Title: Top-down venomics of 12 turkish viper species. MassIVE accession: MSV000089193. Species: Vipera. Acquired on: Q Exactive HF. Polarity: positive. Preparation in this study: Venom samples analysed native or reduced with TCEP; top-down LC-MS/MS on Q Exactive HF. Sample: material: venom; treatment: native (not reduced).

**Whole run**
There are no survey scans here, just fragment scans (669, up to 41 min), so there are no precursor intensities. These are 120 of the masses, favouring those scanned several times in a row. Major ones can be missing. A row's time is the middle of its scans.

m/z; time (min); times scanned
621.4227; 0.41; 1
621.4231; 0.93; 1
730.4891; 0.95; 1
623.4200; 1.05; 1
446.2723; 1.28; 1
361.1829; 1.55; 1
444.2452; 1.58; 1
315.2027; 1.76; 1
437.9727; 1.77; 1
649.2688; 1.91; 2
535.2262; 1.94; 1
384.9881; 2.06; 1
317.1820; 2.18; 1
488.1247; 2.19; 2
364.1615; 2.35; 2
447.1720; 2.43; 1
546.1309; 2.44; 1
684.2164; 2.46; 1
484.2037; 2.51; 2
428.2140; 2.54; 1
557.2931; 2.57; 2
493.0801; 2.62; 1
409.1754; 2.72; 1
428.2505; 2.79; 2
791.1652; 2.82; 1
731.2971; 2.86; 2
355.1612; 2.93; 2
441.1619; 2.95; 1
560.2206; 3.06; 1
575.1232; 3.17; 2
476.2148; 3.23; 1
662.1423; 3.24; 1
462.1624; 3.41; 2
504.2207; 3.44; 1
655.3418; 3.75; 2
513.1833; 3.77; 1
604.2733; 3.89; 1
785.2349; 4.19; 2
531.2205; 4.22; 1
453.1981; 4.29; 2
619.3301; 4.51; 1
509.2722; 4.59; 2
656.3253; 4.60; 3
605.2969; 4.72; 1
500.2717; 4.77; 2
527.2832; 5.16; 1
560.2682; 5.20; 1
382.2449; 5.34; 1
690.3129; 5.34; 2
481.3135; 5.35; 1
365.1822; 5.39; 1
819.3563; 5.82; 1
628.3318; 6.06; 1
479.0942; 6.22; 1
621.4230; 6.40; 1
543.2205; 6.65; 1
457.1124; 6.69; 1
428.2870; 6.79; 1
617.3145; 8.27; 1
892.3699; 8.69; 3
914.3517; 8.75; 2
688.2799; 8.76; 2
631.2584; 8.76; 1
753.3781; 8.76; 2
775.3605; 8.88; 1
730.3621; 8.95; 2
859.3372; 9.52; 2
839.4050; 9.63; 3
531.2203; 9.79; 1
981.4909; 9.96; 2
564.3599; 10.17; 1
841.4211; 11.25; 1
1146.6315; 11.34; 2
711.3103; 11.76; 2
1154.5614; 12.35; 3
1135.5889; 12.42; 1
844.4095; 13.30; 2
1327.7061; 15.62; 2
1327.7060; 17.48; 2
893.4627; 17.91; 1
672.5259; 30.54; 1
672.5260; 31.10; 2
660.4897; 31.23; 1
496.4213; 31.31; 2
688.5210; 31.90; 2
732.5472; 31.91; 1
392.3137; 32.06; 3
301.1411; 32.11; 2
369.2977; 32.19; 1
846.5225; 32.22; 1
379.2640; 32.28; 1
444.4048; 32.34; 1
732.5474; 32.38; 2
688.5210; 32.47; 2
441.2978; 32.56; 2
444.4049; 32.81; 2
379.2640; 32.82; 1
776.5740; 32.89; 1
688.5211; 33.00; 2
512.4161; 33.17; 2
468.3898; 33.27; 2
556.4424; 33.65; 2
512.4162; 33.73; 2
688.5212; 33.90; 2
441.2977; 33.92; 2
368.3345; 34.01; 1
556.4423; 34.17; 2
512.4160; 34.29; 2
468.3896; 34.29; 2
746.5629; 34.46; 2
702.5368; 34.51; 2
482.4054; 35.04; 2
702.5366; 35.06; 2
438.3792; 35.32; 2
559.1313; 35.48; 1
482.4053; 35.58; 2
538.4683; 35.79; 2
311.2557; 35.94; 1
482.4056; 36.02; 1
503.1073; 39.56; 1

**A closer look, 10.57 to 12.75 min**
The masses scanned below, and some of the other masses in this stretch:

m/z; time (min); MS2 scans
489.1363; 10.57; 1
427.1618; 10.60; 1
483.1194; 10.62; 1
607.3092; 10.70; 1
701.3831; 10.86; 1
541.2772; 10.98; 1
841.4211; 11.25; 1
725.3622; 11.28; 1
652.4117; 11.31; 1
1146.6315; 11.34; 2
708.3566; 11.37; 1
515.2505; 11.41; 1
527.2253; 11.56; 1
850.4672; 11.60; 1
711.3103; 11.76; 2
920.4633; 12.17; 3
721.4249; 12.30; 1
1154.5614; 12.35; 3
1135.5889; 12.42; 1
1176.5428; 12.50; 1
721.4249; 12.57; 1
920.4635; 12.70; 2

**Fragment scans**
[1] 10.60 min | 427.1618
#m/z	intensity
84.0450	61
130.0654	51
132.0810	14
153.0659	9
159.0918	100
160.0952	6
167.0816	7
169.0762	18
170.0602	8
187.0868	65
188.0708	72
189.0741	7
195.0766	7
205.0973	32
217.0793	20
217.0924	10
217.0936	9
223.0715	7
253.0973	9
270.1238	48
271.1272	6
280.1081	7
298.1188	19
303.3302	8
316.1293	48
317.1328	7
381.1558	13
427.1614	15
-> Precursor loses C5H7NO3 to 298.1188. Ion C21H23N4O6+, likely [M+H]+ of C21H22N4O6; structure open. Estimated probability 0.84. Likely class: Carboxylic acids and derivatives.

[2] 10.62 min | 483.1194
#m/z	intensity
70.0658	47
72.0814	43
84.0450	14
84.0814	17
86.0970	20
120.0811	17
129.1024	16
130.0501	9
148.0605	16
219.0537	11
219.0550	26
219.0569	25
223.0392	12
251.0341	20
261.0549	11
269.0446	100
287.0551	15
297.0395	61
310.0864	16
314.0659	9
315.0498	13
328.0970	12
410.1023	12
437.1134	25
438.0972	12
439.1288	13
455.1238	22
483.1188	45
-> Fragments with one fitting formula: 120.0811 C8H10N+, 86.0970 C5H12N+, 84.0814 C5H10N+, 72.0814 C4H10N+, 70.0658 C4H8N+. Commonly read as 120.0811 (phenylalanine immonium), 86.0970 (leucine or isoleucine immonium), 84.0814 (lysine or pipecolate immonium), though other structures fit. Tentative formulas, best first: C27H19N2O7+ 0.70; C19H23N4O9S+ 0.09. Top candidate: [M+H]+ of C27H18N2O7. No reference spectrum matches.

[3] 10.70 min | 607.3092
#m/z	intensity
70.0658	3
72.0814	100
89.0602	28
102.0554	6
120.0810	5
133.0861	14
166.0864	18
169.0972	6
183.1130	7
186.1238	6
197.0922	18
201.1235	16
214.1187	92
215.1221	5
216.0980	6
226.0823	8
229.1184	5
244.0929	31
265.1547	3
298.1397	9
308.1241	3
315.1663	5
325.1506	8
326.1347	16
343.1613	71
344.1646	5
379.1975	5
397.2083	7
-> Ion C28H43N6O9+, likely [M+H]+ of C28H42N6O9; structure open. Estimated probability 0.99. Likely class: Carboxylic acids and derivatives.
Candidates for C28H42N6O9 [M+H]+, with the chance of each:
- CC(C)C(N)C(=O)NC(CC(N)=O)C(=O)NC(CCC(=O)O)C(=O)NC(C(=O)NC(Cc1ccccc1)C(=O)O)C(C)C (in silico) (0.12)
- not listed (0.88)

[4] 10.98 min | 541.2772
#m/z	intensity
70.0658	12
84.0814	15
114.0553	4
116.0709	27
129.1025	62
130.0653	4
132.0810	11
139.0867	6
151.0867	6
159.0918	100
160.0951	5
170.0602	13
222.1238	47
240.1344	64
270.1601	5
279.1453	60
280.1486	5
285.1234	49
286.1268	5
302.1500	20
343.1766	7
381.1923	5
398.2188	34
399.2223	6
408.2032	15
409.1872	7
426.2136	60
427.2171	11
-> Ion C27H37N6O6+, likely [M+H]+ of C27H36N6O6; structure open. Estimated probability 0.99.

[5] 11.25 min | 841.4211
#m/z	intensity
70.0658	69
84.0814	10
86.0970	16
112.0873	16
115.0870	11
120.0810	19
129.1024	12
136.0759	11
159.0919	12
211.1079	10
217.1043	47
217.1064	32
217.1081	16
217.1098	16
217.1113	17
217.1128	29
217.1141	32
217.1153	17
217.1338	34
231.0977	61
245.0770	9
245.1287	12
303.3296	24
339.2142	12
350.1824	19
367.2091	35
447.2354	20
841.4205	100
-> Fragments with one fitting formula: 159.0919 C10H11N2+, 129.1024 C6H13N2O+, 120.0810 C8H10N+, 112.0873 C5H10N3+, 86.0970 C5H12N+. Commonly read as 159.0919 (tryptophan immonium), 120.0810 (phenylalanine immonium), 86.0970 (leucine or isoleucine immonium), though other structures fit. No formula scored well. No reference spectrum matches.

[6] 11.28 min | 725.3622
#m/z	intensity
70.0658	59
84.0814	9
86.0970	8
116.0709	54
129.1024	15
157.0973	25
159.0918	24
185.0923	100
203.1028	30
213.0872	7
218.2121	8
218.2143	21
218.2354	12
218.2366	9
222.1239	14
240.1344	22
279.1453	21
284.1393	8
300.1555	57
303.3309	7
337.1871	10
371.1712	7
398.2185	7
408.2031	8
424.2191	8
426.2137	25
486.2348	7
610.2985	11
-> Fragments with one fitting formula: 159.0918 C10H11N2+, 157.0973 C7H13N2O2+, 129.1024 C6H13N2O+, 116.0709 C5H10NO2+, 70.0658 C4H8N+. Commonly read as 159.0918 (tryptophan immonium), 70.0658 (proline immonium), though other structures fit. No formula scored well. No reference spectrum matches.

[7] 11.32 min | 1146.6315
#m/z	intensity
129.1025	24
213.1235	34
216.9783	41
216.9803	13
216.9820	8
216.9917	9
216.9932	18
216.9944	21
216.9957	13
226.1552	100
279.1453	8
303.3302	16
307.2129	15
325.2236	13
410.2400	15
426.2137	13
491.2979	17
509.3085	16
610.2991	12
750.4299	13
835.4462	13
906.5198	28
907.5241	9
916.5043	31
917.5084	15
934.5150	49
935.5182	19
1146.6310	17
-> Ion C56H84N13O13+, likely [M+H]+ of C56H83N13O13; structure open. Estimated probability 0.80.

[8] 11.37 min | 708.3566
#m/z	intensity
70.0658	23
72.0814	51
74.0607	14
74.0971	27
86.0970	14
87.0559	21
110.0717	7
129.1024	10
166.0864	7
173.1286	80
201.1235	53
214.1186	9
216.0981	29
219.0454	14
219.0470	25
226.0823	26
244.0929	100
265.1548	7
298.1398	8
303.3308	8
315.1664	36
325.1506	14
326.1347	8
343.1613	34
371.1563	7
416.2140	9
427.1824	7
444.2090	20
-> Tentative composition C32H50N7O11+. Estimated probability 0.60.

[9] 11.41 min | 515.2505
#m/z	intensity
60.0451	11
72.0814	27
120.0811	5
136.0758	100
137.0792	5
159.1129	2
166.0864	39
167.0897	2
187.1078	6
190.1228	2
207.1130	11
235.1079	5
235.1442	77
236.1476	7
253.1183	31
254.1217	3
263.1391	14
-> The ion is C26H35N4O7+. Estimated probability 1.00. Likely class: Carboxylic acids and derivatives.

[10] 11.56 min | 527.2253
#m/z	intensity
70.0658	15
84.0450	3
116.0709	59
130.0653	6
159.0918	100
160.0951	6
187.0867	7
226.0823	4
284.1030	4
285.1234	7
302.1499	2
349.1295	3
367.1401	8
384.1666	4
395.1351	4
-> Ion C25H31N6O7+, likely [M+H]+ of C25H30N6O7; structure open. Estimated probability 0.99. Likely class: Polypeptides.
Candidates for C25H30N6O7 [M+H]+, with the chance of each:
- NC(=O)CC(NC(=O)C1CCC(=O)N1)C(=O)NC(Cc1c[nH]c2ccccc12)C(=O)N1CCCC1C(=O)O (in silico) (0.21)
- not listed (0.79)

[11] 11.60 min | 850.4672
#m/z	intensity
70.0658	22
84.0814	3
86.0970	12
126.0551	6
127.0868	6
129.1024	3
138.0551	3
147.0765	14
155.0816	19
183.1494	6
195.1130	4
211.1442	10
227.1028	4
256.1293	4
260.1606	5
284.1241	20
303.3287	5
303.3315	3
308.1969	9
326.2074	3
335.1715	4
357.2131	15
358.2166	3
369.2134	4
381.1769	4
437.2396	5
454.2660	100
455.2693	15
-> Fragments with one fitting formula: 155.0816 C7H11N2O2+, 147.0765 C5H11N2O3+, 127.0868 C6H11N2O+, 86.0970 C5H12N+, 70.0658 C4H8N+. Commonly read as 70.0658 (proline immonium), though other structures fit. No formula scored well. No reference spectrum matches.

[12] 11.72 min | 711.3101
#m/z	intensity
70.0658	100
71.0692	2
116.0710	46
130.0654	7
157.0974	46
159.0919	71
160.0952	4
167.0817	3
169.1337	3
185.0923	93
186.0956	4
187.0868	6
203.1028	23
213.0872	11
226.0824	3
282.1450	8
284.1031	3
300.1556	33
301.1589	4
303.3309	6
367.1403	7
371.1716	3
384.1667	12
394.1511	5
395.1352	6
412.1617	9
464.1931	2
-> Ion C33H43N8O10+, likely [M+H]+ of C33H42N8O10; structure open. Estimated probability 1.00.
Candidates for C33H42N8O10 [M+H]+, with the chance of each:
- NC(=O)CC(NC(=O)C1CCC(=O)N1)C(=O)NC(Cc1c[nH]c2ccccc12)C(=O)N1CCCC1C(=O)NC(CO)C(=O)N1CCCC1C(=O)O (in silico) (0.14)
- not listed (0.86)

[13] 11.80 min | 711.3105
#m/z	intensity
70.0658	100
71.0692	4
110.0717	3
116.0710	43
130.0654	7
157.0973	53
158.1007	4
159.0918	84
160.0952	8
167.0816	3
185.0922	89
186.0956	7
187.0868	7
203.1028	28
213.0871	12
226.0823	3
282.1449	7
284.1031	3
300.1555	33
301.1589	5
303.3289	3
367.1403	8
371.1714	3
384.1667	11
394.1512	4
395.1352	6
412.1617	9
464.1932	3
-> Ion C33H43N8O10+, likely [M+H]+ of C33H42N8O10; structure open. Estimated probability 1.00.
Candidates for C33H42N8O10 [M+H]+, with the chance of each:
- NC(=O)CC(NC(=O)C1CCC(=O)N1)C(=O)NC(Cc1c[nH]c2ccccc12)C(=O)N1CCCC1C(=O)NC(CO)C(=O)N1CCCC1C(=O)O (in silico) (0.14)
- not listed (0.86)

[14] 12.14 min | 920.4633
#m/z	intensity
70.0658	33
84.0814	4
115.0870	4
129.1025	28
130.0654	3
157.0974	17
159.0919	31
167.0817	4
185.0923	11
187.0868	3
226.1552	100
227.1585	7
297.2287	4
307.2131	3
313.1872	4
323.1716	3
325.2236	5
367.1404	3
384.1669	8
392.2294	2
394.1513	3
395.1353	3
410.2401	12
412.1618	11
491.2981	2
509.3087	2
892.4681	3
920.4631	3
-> Ion C44H62N11O11+, likely [M+H]+ of C44H61N11O11; structure open. Estimated probability 0.91.

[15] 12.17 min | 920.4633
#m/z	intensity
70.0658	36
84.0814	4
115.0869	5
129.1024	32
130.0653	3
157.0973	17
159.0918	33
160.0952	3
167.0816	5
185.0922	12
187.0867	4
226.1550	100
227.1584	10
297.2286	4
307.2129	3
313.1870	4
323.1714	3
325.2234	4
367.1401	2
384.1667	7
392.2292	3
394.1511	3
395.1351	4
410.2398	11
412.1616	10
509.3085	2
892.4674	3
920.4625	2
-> The ion is C44H62N11O11+. Estimated probability 0.93.

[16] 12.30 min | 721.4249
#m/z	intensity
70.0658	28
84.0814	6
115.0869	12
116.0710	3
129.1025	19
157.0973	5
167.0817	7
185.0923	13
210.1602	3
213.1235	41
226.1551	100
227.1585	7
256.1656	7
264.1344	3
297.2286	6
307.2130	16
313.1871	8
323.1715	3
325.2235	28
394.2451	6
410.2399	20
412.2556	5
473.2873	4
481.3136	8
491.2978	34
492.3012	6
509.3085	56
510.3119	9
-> Ion C34H57N8O9+, likely [M+H]+ of C34H56N8O9; structure open. Estimated probability 0.99. Likely class: Polypeptides.
Candidates for C34H56N8O9 [M+H]+, with the chance of each:
- CC(C)C(NC(=O)C(CCCCN)NC(=O)C1CCCN1C(=O)C(CO)NC(=O)C1CCCN1)C(=O)N1CCCC1C(=O)N1CCCC1C(=O)O (in silico) (0.12)
- not listed (0.88)

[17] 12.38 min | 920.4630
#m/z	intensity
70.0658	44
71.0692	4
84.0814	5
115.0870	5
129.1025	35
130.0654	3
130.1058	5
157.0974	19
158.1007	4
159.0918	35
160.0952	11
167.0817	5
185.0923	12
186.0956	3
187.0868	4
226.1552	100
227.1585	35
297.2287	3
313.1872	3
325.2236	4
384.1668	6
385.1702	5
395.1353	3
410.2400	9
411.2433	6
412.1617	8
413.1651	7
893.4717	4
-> Ion C44H62N11O11+, likely [M+H]+ of C44H61N11O11; structure open. Estimated probability 0.90.

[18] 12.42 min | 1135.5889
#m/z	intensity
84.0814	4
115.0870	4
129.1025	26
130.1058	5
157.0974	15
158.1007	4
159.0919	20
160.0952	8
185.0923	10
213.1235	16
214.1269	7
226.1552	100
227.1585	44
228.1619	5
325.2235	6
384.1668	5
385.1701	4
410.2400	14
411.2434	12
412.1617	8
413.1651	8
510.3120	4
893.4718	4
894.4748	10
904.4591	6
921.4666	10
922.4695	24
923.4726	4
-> Fragments with one fitting formula: 159.0919 C10H11N2+, 157.0974 C7H13N2O2+, 129.1025 C6H13N2O+. Commonly read as 159.0919 (tryptophan immonium), though other structures fit. No formula scored well. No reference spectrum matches.

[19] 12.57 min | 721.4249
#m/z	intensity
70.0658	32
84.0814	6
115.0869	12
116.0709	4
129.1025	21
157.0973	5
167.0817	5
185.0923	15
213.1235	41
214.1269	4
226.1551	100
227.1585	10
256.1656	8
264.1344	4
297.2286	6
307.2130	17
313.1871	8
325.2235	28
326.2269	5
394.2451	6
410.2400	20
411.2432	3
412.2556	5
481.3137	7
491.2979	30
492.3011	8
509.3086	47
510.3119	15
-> Ion C34H57N8O9+, likely [M+H]+ of C34H56N8O9; structure open. Estimated probability 0.99. Likely class: Polypeptides.
Candidates for C34H56N8O9 [M+H]+, with the chance of each:
- CC(C)C(NC(=O)C(CCCCN)NC(=O)C1CCCN1C(=O)C(CO)NC(=O)C1CCCN1)C(=O)N1CCCC1C(=O)N1CCCC1C(=O)O (in silico) (0.12)
- not listed (0.88)

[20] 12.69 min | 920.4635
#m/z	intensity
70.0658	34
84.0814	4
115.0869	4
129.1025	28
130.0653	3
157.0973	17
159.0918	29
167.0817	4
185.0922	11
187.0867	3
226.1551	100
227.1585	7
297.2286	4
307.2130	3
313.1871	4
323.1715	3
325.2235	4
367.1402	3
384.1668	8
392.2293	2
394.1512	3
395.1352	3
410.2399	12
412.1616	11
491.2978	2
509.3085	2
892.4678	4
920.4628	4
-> Ion C44H62N11O11+, likely [M+H]+ of C44H61N11O11; structure open. Estimated probability 0.91.

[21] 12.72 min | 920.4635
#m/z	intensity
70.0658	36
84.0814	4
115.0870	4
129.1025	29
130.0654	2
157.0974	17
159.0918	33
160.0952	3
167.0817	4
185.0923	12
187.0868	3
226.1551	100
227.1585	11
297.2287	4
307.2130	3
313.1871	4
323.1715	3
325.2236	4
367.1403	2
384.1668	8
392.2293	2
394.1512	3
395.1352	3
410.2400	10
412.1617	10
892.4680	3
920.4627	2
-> The ion is C44H62N11O11+. Estimated probability 0.93.

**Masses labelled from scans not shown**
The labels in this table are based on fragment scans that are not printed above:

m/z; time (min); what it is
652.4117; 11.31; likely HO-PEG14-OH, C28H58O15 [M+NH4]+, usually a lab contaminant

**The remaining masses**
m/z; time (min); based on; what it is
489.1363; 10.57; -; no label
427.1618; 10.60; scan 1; probably C21H22N4O6 [M+H]+
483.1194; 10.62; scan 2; no label
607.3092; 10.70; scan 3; probably C28H42N6O9 [M+H]+
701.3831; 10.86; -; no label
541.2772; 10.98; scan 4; probably C27H36N6O6 [M+H]+
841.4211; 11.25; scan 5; no label
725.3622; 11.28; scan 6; no label
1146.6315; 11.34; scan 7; probably C56H83N13O13 [M+H]+
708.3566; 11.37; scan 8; tentatively C32H50N7O11+
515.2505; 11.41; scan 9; C26H35N4O7+
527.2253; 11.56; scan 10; probably C25H30N6O7 [M+H]+
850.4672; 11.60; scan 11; no label
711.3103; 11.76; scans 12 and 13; probably C33H42N8O10 [M+H]+
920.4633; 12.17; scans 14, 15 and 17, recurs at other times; probably C44H61N11O11 [M+H]+ (perhaps background, or a peak's tail)
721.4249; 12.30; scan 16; probably C34H56N8O9 [M+H]+
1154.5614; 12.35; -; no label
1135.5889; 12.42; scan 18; no label
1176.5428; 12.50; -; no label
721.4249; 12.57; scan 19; probably C34H56N8O9 [M+H]+
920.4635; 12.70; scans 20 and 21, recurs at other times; probably C44H61N11O11 [M+H]+ (perhaps background, or a peak's tail)